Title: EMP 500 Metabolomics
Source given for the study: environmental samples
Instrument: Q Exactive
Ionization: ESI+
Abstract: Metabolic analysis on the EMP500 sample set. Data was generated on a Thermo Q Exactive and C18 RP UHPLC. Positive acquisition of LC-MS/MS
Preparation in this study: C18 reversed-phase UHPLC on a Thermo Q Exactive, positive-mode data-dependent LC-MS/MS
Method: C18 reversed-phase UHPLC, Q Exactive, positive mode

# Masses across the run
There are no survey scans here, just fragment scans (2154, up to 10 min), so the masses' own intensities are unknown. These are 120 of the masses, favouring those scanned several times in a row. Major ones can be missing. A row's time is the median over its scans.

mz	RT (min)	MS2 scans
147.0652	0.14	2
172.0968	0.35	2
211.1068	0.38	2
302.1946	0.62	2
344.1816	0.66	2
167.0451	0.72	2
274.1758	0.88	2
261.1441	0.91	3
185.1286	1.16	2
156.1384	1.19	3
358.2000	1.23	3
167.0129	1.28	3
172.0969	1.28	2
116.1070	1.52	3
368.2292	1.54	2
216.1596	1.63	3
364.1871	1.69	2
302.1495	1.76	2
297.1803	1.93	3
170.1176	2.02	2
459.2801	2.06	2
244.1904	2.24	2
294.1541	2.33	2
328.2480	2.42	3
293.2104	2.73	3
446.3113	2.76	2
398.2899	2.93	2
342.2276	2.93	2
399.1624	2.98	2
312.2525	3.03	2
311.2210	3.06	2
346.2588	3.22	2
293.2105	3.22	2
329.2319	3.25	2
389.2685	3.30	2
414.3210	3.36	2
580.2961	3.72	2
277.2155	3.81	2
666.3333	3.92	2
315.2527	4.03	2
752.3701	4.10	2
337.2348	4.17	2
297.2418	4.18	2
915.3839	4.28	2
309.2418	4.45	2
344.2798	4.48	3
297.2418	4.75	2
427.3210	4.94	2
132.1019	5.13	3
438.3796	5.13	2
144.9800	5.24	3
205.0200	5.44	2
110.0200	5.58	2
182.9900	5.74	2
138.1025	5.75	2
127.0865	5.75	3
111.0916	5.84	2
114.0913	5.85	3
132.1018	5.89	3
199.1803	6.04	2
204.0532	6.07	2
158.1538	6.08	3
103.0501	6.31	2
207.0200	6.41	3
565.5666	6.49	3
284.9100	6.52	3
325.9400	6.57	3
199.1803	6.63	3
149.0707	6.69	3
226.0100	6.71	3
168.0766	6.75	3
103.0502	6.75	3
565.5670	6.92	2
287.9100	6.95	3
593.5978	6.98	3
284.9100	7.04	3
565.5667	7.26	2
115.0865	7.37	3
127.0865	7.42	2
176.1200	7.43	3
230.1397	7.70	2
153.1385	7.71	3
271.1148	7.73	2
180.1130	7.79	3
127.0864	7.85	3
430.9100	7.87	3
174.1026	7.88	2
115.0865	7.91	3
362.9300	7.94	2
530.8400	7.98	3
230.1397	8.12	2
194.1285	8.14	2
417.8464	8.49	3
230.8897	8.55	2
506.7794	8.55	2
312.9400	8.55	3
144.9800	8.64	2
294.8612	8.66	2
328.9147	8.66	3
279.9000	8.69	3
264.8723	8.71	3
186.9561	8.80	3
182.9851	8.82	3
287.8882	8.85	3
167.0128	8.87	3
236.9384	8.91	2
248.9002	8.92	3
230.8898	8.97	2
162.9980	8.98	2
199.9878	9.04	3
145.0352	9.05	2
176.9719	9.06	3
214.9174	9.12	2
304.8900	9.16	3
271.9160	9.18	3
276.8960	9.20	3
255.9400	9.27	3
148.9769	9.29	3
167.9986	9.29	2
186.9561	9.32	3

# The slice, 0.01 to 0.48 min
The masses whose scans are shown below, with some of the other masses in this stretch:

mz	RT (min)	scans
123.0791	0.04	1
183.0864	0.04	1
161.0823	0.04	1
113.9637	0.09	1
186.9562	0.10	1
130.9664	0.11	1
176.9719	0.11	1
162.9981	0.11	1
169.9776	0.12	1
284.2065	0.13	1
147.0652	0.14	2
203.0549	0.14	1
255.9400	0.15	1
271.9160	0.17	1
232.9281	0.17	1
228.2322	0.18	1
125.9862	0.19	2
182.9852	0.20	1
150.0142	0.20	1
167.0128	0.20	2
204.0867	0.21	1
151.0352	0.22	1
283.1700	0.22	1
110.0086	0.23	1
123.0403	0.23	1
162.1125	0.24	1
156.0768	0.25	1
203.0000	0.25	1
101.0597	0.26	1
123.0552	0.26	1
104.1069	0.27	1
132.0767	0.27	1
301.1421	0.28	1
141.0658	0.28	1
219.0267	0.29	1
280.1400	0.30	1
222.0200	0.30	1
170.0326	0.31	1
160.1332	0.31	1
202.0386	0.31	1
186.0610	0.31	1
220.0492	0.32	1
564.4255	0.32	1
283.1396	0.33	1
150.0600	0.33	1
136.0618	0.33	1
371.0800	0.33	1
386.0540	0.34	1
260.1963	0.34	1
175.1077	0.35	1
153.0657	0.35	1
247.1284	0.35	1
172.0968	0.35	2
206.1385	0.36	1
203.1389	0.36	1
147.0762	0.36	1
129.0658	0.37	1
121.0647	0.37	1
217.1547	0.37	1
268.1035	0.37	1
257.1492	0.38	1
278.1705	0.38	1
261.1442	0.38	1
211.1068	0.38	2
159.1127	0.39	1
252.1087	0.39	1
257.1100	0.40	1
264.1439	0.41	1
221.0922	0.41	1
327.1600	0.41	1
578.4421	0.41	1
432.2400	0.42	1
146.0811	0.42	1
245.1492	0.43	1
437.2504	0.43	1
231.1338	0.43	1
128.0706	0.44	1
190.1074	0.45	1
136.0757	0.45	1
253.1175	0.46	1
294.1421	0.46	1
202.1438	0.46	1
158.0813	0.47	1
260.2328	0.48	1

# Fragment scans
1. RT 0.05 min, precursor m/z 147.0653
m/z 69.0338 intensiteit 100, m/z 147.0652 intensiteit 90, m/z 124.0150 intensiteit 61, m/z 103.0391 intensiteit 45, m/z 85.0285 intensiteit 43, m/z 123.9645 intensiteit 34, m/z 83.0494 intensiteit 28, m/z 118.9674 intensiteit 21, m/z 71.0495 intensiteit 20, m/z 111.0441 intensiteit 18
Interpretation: Composition C6H11O4+; not identified further.
Peaks: 69.0338 C4H5O+ loss of C2H6O3 | 71.0495 C4H7O+ loss of C2H4O3 | 83.0494 C5H7O+ loss of CH2O2 + H2O | 85.0285 C4H5O2+ loss of C2H6O2 | 103.0391 C4H7O3+ loss of C2H4O | 111.0441 C6H7O2+ loss of 2 H2O | 147.0652 precursor
Possible structures (probability): Isosorbide, OC1COC2C(O)COC12 as [M+H]+ 0.21 | 1,5-anhydro-glucitol, OCC1OCC(O)C(O)C1O as [M+H-H2O]+ 0.08 | Arabino-2-deoxyhexose, OCC1OC(O)CC(O)C1O as [M+H-H2O]+ 0.07 | 2-[(1R)-1,2-dihydroxyethyl]oxolane-3,4-diol, OCC(O)C1OCC(O)C1O as [M+H-H2O]+ 0.05 | 5-[(1R)-1,2-dihydroxyethyl]oxolane-2,4-diol, OCC(O)C1OC(O)CC1O as [M+H-H2O]+ 0.03 | other 0.56

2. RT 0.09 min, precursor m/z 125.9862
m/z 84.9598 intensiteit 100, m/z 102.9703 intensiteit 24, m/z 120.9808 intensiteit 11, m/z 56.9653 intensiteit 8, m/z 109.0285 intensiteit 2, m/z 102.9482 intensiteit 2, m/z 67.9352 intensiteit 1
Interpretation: Reads as calcium adduct ion (CaC3H4NO2+).

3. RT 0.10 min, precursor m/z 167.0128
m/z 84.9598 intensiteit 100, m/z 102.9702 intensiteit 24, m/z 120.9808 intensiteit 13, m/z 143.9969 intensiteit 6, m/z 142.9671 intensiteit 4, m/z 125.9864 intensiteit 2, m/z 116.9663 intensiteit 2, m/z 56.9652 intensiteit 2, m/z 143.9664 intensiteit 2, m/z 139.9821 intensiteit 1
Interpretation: Likely inorganic or metal-containing ion.

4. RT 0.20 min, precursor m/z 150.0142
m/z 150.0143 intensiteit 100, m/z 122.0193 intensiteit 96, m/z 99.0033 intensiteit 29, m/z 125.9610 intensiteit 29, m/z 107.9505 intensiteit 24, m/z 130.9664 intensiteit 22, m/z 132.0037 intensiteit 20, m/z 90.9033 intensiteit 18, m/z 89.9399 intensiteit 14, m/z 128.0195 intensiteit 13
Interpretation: Likely inorganic or metal-containing ion. This scan alone may not settle the call.

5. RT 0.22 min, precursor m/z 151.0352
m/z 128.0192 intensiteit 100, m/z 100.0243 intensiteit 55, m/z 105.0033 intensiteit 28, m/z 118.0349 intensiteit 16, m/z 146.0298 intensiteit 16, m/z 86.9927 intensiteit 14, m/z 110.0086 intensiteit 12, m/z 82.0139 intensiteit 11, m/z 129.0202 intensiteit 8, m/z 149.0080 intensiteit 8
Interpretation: Reads as magnesium adduct ion (MgC5H7N2O2+).

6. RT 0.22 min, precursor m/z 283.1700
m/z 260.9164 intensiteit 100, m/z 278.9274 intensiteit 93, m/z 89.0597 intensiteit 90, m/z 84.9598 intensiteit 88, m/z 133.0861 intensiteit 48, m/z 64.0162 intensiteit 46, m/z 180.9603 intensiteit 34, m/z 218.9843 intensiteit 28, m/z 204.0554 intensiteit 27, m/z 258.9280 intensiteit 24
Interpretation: By mass alone: 133.0861 C6H13O3+, 89.0597 C4H9O2+.

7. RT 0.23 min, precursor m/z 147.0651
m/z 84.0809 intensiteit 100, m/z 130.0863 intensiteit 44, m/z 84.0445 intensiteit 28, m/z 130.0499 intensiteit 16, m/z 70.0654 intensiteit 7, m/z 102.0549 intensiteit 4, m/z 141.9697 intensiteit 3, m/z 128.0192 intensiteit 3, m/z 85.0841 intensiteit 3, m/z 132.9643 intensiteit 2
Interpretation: By mass alone: 84.0809 C5H10N+, 84.0445 C4H6NO+, 70.0654 C4H8N+.

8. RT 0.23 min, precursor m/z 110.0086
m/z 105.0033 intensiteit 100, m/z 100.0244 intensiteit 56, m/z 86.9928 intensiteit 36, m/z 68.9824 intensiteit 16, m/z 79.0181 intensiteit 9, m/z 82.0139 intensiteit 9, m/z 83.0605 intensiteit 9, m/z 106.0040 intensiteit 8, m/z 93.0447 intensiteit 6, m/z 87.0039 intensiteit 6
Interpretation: Reads as magnesium adduct ion (MgC3H4NO2+).

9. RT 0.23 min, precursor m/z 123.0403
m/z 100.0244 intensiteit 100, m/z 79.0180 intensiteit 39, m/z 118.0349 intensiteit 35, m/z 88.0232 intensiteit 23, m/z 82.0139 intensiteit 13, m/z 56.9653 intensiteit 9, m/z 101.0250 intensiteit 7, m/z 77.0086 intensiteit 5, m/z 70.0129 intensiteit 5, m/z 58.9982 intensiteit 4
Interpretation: Reads as magnesium adduct ion (MgC4H7N2O+). This scan alone may not settle the call.

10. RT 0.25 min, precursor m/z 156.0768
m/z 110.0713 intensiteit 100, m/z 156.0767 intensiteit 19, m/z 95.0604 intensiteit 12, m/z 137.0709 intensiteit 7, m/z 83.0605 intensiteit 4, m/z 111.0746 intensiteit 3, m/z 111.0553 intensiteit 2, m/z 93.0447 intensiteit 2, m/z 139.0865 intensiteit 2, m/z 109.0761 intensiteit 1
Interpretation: Neutral formula C6H9N3O2 ([M+H]+); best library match histidine, SMILES NC(Cc1cnc[nH]1)C(=O)O.
Peaks: 83.0605 C4H7N2+ (*Cc1cnc[nH]1) | 93.0447 C5H5N2+ loss of CH5NO2 | 95.0604 C5H7N2+ loss of CH3NO2 | 110.0713 C5H8N3+ histidine immonium | 156.0767 precursor

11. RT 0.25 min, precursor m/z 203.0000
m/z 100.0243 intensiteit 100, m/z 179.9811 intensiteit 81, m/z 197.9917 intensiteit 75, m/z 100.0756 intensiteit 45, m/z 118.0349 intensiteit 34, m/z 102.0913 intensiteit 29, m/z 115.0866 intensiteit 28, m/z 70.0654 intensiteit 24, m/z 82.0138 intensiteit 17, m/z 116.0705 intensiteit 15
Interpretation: No confident match or formula.

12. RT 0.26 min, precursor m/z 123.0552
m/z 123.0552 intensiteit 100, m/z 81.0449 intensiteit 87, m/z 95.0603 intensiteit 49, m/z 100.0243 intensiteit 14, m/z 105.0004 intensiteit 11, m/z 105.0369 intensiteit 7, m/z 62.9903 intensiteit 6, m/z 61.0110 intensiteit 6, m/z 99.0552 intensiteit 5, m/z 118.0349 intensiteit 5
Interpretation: [M+H-H2O]+ of C6H8N2O2; best candidate, uncertain: imidazole propionate, O=C(O)CCc1c[nH]cn1.
Peaks: 81.0449 C4H5N2+ loss of C2H2O | 95.0603 C5H7N2+ loss of CO | 123.0552 precursor
Possible structures for C6H8N2O2 [M+H-H2O]+ (probability): imidazole propionate, O=C(O)CCc1c[nH]cn1 0.55 | 2-(1,2-dihydropyrazin-2-yl)acetic acid, O=C(O)CC1C=NC=CN1 0.04 | other 0.41

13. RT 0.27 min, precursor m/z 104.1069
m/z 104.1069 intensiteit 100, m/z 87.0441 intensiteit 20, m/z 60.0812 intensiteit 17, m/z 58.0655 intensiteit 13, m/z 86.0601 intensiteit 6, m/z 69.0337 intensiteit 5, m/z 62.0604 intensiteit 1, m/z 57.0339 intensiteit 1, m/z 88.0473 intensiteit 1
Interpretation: Composition C5H14NO+; not identified further.

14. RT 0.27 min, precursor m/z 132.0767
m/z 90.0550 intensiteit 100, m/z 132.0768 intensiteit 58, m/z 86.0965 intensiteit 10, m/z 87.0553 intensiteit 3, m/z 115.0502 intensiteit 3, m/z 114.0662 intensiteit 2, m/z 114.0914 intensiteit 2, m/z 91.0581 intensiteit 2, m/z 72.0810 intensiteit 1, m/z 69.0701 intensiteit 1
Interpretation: [M+H]+ of C4H9N3O2, probably Creatine, CN(CC(=O)O)C(=N)N.
Peaks: 90.0550 C3H8NO2+ loss of CH2N2 | 132.0768 precursor
Possible structures for C4H9N3O2 [M+H]+ (probability): Creatine, CN(CC(=O)O)C(=N)N 0.89 | other 0.11

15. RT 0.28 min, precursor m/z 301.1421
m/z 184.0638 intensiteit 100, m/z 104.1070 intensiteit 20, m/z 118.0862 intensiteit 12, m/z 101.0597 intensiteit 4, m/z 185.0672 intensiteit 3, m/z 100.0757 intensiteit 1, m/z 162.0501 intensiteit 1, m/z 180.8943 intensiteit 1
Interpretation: By mass alone: 118.0862 C5H12NO2+, 104.1070 C5H14NO+.

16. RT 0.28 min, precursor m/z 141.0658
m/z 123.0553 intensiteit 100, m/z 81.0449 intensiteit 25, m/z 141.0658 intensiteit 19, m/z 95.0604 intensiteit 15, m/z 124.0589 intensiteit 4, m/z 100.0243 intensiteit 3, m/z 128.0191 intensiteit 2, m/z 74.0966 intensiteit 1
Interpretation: Appears at about the same time as scan 12, and the two masses fit one molecule, C6H8N2O2, as [M+H-H2O]+ there and [M+H]+ here. [M+H]+ of C6H8N2O2; best candidate, uncertain: imidazole propionate, O=C(O)CCc1c[nH]cn1.
Peaks: 81.0449 C4H5N2+ loss of C2H4O2 | 95.0604 C5H7N2+ loss of CH2O2 | 123.0553 C6H7N2O+ loss of H2O | 141.0658 precursor
Possible structures for C6H8N2O2 [M+H]+ (probability): imidazole propionate, O=C(O)CCc1c[nH]cn1 0.53 | 2-(1,2-dihydropyrazin-2-yl)acetic acid, O=C(O)CC1C=NC=CN1 0.05 | other 0.42

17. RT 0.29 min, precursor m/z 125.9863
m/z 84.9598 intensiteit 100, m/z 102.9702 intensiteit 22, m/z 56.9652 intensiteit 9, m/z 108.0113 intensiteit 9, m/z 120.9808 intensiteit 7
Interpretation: Reads as calcium adduct ion (CaC3H4NO2+).

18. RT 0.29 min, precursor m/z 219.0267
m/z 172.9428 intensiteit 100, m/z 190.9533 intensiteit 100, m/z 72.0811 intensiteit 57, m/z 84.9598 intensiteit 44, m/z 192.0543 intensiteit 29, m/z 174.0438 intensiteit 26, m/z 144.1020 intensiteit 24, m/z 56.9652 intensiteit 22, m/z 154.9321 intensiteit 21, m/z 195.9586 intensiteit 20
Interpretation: Unknown.

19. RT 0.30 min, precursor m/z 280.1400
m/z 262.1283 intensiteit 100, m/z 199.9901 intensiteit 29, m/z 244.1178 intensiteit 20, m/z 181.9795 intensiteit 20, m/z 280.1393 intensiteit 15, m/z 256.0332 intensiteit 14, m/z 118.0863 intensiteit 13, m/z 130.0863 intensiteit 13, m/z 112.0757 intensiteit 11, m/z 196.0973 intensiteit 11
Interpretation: Best ion formula, uncertain: C11H22NO7+.
Peaks: 112.0757 C6H10NO+ | 118.0863 C5H12NO2+ | 130.0863 C6H12NO2+ | 196.0973 C10H14NO3+ | 244.1178 C11H18NO5+ loss of 2 H2O | 262.1283 C11H20NO6+ loss of H2O | 280.1393 precursor

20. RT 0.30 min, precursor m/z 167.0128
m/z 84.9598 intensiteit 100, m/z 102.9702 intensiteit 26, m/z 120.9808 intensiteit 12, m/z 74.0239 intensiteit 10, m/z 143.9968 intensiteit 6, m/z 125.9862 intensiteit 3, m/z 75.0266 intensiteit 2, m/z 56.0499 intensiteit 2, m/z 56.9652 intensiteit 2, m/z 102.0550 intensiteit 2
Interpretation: Reads as calcium adduct ion (CaC5H7N2O2+). This scan alone may not settle the call.

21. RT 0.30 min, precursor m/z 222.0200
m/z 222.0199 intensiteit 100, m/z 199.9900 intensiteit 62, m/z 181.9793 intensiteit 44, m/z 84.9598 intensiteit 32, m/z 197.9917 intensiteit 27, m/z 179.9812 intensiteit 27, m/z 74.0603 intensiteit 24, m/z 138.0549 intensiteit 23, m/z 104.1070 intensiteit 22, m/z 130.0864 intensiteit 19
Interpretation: Best ion formula, uncertain: C5H13KNO4S+. This scan alone may not settle the call. Some main peaks are unassigned, so the spectrum may be mixed.

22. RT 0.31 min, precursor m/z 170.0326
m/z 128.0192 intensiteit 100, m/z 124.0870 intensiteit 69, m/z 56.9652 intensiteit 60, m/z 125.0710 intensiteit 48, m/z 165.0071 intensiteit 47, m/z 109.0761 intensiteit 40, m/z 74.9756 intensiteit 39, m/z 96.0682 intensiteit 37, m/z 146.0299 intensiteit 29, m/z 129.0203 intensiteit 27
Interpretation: Appears at about the same time as scan 14, and the two masses fit one molecule, C4H9N3O2, as [M+H]+ there and [M+K]+ here. From this scan alone: Unknown.

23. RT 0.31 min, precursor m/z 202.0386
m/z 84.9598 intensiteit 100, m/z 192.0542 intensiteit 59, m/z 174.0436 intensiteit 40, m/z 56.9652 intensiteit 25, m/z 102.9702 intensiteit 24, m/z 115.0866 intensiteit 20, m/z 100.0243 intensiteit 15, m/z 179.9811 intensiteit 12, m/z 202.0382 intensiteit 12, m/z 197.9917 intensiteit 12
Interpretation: Reads as calcium adduct ion (CaC6H12NO4+). This scan alone may not settle the call.

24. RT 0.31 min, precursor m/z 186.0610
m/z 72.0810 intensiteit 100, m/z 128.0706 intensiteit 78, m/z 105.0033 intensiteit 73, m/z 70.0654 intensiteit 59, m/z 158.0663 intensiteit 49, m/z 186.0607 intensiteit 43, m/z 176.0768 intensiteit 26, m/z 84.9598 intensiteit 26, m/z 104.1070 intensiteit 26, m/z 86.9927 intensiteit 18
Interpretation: Losses from the precursor: CO to 158.0663.

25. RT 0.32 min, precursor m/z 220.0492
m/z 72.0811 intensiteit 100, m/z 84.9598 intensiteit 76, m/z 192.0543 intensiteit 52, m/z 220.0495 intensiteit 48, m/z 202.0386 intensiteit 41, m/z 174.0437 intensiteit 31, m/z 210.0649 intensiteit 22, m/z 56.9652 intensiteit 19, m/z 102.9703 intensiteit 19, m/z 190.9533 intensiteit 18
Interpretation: Losses from the precursor: H2O to 202.0386, CO to 192.0543, CH2O2 to 174.0437. By mass alone: 72.0811 C4H10N+.

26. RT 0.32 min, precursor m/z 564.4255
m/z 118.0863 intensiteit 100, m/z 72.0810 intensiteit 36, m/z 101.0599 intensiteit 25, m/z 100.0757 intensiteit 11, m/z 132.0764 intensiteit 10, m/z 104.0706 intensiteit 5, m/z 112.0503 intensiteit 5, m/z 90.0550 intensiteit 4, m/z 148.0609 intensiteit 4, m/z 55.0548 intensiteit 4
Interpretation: By mass alone: 118.0863 C5H12NO2+, 101.0599 C5H9O2+, 100.0757 C5H10NO+, 72.0810 C4H10N+.

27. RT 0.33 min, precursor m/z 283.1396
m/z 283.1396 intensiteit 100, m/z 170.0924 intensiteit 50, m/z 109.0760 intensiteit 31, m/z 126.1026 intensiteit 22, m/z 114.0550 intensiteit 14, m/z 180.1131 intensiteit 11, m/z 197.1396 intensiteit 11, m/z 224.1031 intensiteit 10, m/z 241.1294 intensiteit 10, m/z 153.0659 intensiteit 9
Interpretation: Likely formula C12H18N4O4 ([M+H]+, ion C12H19N4O4+).
Peaks: 109.0760 C6H9N2+ | 114.0550 C5H8NO2+ | 126.1026 C6H12N3+ | 153.0659 C7H9N2O2+ | 170.0924 C7H12N3O2+ | 180.1131 C9H14N3O+ | 197.1396 C9H17N4O+ loss of C3H2O3 | 224.1031 C10H14N3O3+ loss of C2H5NO | 241.1294 C10H17N4O3+ loss of C2H2O | 283.1396 precursor
Possible structures for C12H18N4O4 [M+H]+ (probability): CC(=O)NCCC(=O)NC(Cc1cncn1C)C(=O)O (in silico) 0.23 | other 0.77

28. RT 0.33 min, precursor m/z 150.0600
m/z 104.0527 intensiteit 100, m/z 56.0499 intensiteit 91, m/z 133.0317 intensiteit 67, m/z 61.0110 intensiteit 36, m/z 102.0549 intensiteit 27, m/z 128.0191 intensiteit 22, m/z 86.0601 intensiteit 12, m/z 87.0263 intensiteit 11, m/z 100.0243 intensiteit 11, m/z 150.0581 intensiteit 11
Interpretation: Likely formula C5H11NO2S ([M+H]+, ion C5H12NO2S+).
Peaks: 56.0499 C3H6N+ loss of C2H6O2S | 61.0110 C2H5S+ loss of C3H7NO2 | 86.0601 C4H8NO+ loss of CH4OS | 87.0263 C4H7S+ loss of CH5NO2 | 102.0549 C4H8NO2+ loss of CH4S | 104.0527 C4H10NS+ loss of CH2O2 | 133.0317 C5H9O2S+ loss of NH3 | 150.0581 precursor
Possible structures for C5H11NO2S [M+H]+ (probability): Methionine, CSCCC(N)C(=O)O 0.15 | other 0.85

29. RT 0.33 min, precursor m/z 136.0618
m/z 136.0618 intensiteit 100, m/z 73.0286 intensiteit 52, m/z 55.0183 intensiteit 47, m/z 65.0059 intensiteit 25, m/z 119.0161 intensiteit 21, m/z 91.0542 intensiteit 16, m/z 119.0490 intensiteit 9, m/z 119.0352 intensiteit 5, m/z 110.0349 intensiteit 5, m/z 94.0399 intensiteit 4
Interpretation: Best ion formula, uncertain: C5H6N5+. Some main peaks are unassigned, so the spectrum may be mixed.

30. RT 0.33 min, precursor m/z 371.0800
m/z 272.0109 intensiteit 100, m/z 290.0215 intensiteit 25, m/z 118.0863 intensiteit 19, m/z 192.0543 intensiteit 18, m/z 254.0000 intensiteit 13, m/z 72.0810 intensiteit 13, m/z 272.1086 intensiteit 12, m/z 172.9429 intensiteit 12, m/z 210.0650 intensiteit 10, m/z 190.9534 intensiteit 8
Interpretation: By mass alone: 118.0863 C5H12NO2+, 72.0810 C4H10N+.

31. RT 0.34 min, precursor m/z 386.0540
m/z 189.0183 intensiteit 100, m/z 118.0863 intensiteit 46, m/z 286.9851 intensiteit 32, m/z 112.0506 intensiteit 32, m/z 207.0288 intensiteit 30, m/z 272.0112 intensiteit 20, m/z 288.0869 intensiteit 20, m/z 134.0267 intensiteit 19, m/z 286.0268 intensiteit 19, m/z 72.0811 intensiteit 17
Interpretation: By mass alone: 118.0863 C5H12NO2+, 112.0506 C4H6N3O+, 72.0811 C4H10N+.

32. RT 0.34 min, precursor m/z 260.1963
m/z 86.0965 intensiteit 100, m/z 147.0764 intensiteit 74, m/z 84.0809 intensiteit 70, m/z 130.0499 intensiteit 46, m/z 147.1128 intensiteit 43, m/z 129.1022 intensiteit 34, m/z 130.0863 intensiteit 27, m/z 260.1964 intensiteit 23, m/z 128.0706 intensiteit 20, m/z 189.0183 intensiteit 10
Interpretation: Likely formula C12H25N3O3 ([M+H]+, ion C12H26N3O3+).
Peaks: 84.0809 C5H10N+ | 86.0965 C5H12N+ | 128.0706 C6H10NO2+ | 129.1022 C6H13N2O+ | 130.0499 C5H8NO3+ | 130.0863 C6H12NO2+ | 147.0764 C5H11N2O3+ | 147.1128 C6H15N2O2+ | 260.1964 precursor
Possible structures for C12H25N3O3 [M+H]+ (probability): Lysyl-Isoleucine, CCC(C)C(NC(=O)C(N)CCCCN)C(=O)O 0.09 | isoleucyl-lysine, CCC(C)C(N)C(=O)NC(CCCCN)C(=O)O 0.05 | H-Lys-Leu-OH, CC(C)CC(NC(=O)C(N)CCCCN)C(=O)O 0.05 | 6-amino-2-(2-aminohexanoylamino)hexanoic acid, CCCCC(N)C(=O)NC(CCCCN)C(=O)O 0.03 | other 0.78

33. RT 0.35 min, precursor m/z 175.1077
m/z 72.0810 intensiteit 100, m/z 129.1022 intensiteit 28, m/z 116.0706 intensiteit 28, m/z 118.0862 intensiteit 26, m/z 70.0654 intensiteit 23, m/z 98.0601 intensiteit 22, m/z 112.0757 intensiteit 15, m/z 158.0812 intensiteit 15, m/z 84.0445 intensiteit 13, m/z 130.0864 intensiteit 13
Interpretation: Likely Gly-Val, CC(C)C(NC(=O)CN)C(=O)O or a close isomer (C7H14N2O3, [M+H]+). Likely class: Carboxylic acids and derivatives.
Peaks: 70.0654 C4H8N+ | 72.0810 C4H10N+ | 84.0445 C4H6NO+ loss of C3H9NO2 | 98.0601 C5H8NO+ loss of C2H7NO2 | 112.0757 C6H10NO+ loss of CH5NO2 | 116.0706 C5H10NO2+ loss of C2H5NO | 118.0862 C5H12NO2+ loss of C2H3NO | 129.1022 C6H13N2O+ loss of CH2O2 | 130.0864 C6H12NO2+ loss of CH3NO | 158.0812 C7H12NO3+ loss of NH3

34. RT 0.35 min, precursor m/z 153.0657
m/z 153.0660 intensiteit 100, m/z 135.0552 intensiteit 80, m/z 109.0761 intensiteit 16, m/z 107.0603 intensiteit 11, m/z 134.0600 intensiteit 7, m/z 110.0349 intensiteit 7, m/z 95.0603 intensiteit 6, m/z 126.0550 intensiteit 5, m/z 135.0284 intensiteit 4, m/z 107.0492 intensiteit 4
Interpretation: Composition C7H9N2O2+; not identified further.
Peaks: 95.0603 C5H7N2+ loss of C2H2O2 | 107.0603 C6H7N2+ loss of CH2O2 | 109.0761 C6H9N2+ loss of CO2 | 126.0550 C6H8NO2+ loss of HCN | 135.0552 C7H7N2O+ loss of H2O | 153.0660 precursor

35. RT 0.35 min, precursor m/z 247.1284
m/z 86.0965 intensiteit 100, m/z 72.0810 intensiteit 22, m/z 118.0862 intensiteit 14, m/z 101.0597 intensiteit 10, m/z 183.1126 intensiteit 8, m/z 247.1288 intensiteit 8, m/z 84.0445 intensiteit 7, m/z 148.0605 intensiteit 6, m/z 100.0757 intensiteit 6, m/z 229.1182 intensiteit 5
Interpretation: Likely formula C10H18N2O5 ([M+H]+, ion C10H19N2O5+).
Peaks: 72.0810 C4H10N+ | 84.0445 C4H6NO+ | 86.0965 C5H12N+ | 100.0757 C5H10NO+ | 101.0597 C5H9O2+ | 118.0862 C5H12NO2+ | 148.0605 C5H10NO4+ loss of C5H9NO | 183.1126 C9H15N2O2+ loss of CH2O2 + H2O | 229.1182 C10H17N2O4+ loss of H2O | 247.1288 precursor
Possible structures for C10H18N2O5 [M+H]+ (probability): Ile-Asp, CCC(C)C(N)C(=O)NC(CC(=O)O)C(=O)O 0.13 | Leu-Asp, CC(C)CC(N)C(=O)NC(CC(=O)O)C(=O)O 0.11 | Asp-Ile, CCC(C)C(NC(=O)C(N)CC(=O)O)C(=O)O 0.07 | other 0.69

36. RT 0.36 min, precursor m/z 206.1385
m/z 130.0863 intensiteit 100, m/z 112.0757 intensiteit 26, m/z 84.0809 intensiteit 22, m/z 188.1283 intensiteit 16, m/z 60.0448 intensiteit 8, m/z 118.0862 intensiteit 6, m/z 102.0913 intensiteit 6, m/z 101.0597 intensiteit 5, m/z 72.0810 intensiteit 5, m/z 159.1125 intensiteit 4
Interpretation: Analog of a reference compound (CCNC(C(=O)O)C(C)OC(C)=O); mass difference +16.0313, +CH4. Ion C9H20NO4+, neutral C9H19NO4. The scaffold is a hypothesis.
Peaks: 72.0810 C4H10N+ | 84.0809 C5H10N+ | 102.0913 C5H12NO+ | 112.0757 C6H10NO+ | 118.0862 C5H12NO2+ loss of C4H8O2 | 130.0863 C6H12NO2+ loss of C3H8O2 | 188.1283 C9H18NO3+ loss of H2O

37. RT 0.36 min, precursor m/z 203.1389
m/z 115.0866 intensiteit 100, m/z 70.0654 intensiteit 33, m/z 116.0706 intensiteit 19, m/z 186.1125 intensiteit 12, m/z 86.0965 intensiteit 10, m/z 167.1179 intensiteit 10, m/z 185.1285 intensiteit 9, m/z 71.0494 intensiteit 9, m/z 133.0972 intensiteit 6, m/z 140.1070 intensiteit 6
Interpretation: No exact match. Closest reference: Lys-C4:0, CCCC(=O)NC(CCCCN)C(=O)O ([M+H]+ 217.1547), shifted by -14.0157 (-CH2). Likely C9H18N2O3, observed as [M+H]+. Probably one CH2 fewer (demethylated form or lower homolog); the site is not known.
Peaks: 70.0654 C4H8N+ | 71.0494 C4H7O+ | 86.0965 C5H12N+ | 115.0866 C5H11N2O+ loss of C4H8O2 | 116.0706 C5H10NO2+ loss of C4H9NO | 133.0972 C5H13N2O2+ loss of C4H6O | 140.1070 C8H14NO+ loss of CH5NO2 | 167.1179 C9H15N2O+ loss of 2 H2O | 185.1285 C9H17N2O2+ loss of H2O | 186.1125 C9H16NO3+ loss of NH3

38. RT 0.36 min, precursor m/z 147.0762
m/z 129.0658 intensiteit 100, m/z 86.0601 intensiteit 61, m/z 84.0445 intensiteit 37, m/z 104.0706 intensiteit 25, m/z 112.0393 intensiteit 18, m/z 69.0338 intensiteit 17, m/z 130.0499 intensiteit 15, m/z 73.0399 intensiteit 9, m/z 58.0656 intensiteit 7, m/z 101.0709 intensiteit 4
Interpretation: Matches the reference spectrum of beta-Ureidoisobutyric acid. Formula C5H10N2O3, ion [M+H]+, structure CC(CNC(N)=O)C(=O)O. A positional isomer or stereoisomer could give the same spectrum.
Peaks: 58.0656 C3H8N+ loss of C2H3NO3 | 69.0338 C4H5O+ loss of CH6N2O2 | 73.0399 C2H5N2O+ loss of C3H6O2 | 84.0445 C4H6NO+ loss of CH5NO2 | 86.0601 C4H8NO+ loss of CH3NO2 | 101.0709 C4H9N2O+ loss of CH2O2 | 104.0706 C4H10NO2+ loss of HNCO | 112.0393 C5H6NO2+ loss of H2O + NH3 | 129.0658 C5H9N2O2+ loss of H2O

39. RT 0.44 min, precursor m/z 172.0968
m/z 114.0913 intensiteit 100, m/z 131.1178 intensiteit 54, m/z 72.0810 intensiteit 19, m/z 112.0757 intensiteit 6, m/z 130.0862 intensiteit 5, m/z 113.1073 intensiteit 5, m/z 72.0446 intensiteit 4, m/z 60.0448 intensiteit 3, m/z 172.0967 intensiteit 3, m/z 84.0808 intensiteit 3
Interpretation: Likely formula C8H13NO3 ([M+H]+, ion C8H14NO3+).
Peaks: 72.0446 C3H6NO+ | 72.0810 C4H10N+ | 112.0757 C6H10NO+ loss of C2H4O2 | 114.0913 C6H12NO+ loss of C2H2O2 | 130.0862 C6H12NO2+ loss of C2H2O | 172.0967 precursor

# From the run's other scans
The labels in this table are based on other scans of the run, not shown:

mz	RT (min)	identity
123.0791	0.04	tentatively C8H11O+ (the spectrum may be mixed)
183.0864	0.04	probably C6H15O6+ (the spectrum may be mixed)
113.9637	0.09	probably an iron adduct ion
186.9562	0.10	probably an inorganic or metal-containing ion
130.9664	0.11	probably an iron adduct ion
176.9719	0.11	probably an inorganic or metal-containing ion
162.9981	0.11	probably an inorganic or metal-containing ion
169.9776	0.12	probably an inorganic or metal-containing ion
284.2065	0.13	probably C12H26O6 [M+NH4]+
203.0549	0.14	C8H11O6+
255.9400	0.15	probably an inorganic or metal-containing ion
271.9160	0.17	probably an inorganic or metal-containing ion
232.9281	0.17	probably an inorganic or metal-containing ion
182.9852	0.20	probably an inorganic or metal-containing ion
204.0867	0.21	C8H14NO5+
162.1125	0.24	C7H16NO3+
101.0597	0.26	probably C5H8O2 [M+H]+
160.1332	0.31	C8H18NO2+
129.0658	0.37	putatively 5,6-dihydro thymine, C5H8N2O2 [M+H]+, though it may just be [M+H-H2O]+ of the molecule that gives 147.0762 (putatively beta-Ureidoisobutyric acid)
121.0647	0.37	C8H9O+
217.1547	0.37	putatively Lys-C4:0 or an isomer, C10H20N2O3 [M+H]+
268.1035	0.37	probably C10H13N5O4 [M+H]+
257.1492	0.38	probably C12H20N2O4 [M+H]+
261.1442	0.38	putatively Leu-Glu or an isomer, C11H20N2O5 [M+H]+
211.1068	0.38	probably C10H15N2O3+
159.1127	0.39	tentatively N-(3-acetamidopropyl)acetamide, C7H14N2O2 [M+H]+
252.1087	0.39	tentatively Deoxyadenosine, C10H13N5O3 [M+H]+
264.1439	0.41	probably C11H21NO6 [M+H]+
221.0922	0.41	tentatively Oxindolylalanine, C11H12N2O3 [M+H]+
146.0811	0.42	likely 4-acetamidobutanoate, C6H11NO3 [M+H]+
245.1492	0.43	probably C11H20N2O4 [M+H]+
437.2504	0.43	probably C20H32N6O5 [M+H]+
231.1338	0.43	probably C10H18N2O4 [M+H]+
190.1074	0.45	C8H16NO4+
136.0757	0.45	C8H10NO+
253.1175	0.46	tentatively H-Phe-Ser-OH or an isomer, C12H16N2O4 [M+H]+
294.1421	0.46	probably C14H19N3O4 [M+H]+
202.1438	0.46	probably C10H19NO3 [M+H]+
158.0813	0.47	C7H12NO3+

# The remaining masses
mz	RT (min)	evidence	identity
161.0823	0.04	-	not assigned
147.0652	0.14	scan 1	C6H11O4+
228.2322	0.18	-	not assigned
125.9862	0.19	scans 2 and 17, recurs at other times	probably a calcium adduct ion (perhaps background, or a peak's tail)
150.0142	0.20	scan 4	probably an inorganic or metal-containing ion
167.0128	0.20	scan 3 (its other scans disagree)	probably an inorganic or metal-containing ion
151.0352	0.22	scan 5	probably a magnesium adduct ion
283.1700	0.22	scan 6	not assigned
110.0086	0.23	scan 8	probably a magnesium adduct ion
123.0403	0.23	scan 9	probably a magnesium adduct ion
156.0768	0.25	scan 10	putatively histidine, C6H9N3O2 [M+H]+
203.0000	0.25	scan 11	not assigned
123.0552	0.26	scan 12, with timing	probably [M+H-H2O]+ of the molecule that gives 141.0658 (tentatively imidazole propionate)
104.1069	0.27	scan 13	probably C5H14NO+
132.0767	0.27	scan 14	likely Creatine, C4H9N3O2 [M+H]+
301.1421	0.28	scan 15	not assigned
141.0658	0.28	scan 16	tentatively imidazole propionate, C6H8N2O2 [M+H]+
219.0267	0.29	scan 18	not assigned
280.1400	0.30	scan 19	tentatively C11H22NO7+
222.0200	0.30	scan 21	tentatively C5H13KNO4S+ (the spectrum may be mixed)
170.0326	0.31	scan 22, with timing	probably [M+K]+ of the molecule that gives 132.0767 (likely Creatine)
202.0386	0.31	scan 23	probably a calcium adduct ion
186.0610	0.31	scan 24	not assigned
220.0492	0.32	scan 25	not assigned
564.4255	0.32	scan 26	not assigned
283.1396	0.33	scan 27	probably C12H18N4O4 [M+H]+
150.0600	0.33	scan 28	probably C5H11NO2S [M+H]+
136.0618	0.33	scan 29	tentatively C5H6N5+ (the spectrum may be mixed)
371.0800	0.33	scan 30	not assigned
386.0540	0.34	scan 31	not assigned
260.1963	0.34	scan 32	probably C12H25N3O3 [M+H]+
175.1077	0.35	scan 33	likely Gly-Val or an isomer, C7H14N2O3 [M+H]+
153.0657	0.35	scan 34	C7H9N2O2+
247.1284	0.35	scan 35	probably C10H18N2O5 [M+H]+
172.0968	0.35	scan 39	probably C8H13NO3 [M+H]+
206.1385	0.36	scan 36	C9H20NO4+
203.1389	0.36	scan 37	probably C9H18N2O3 [M+H]+
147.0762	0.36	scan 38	putatively beta-Ureidoisobutyric acid, C5H10N2O3 [M+H]+
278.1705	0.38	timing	probably [M+NH4]+ of the molecule that gives 261.1442 (putatively Leu-Glu or an isomer)
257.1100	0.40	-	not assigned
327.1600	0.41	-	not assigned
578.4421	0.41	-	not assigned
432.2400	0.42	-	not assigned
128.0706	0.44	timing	probably [M+H-H2O]+ of the molecule that gives 146.0811 (likely 4-acetamidobutanoate)
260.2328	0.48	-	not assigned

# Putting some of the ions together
- At 0.27 min, 2 masses probably come from one molecule, likely Creatine (C4H9N3O2): 132.0767 [M+H]+ and 170.0326 [M+K]+.
- At 0.28 min, 2 masses probably come from one molecule, tentatively imidazole propionate (C6H8N2O2): 141.0658 [M+H]+ and 123.0552 [M+H-H2O]+.
- At 0.38 min, 2 masses probably come from one molecule, putatively Leu-Glu or an isomer (C11H20N2O5): 261.1442 [M+H]+ and 278.1705 [M+NH4]+.
- At 0.42 min, 2 masses probably come from one molecule, likely 4-acetamidobutanoate (C6H11NO3): 146.0811 [M+H]+ and 128.0706 [M+H-H2O]+.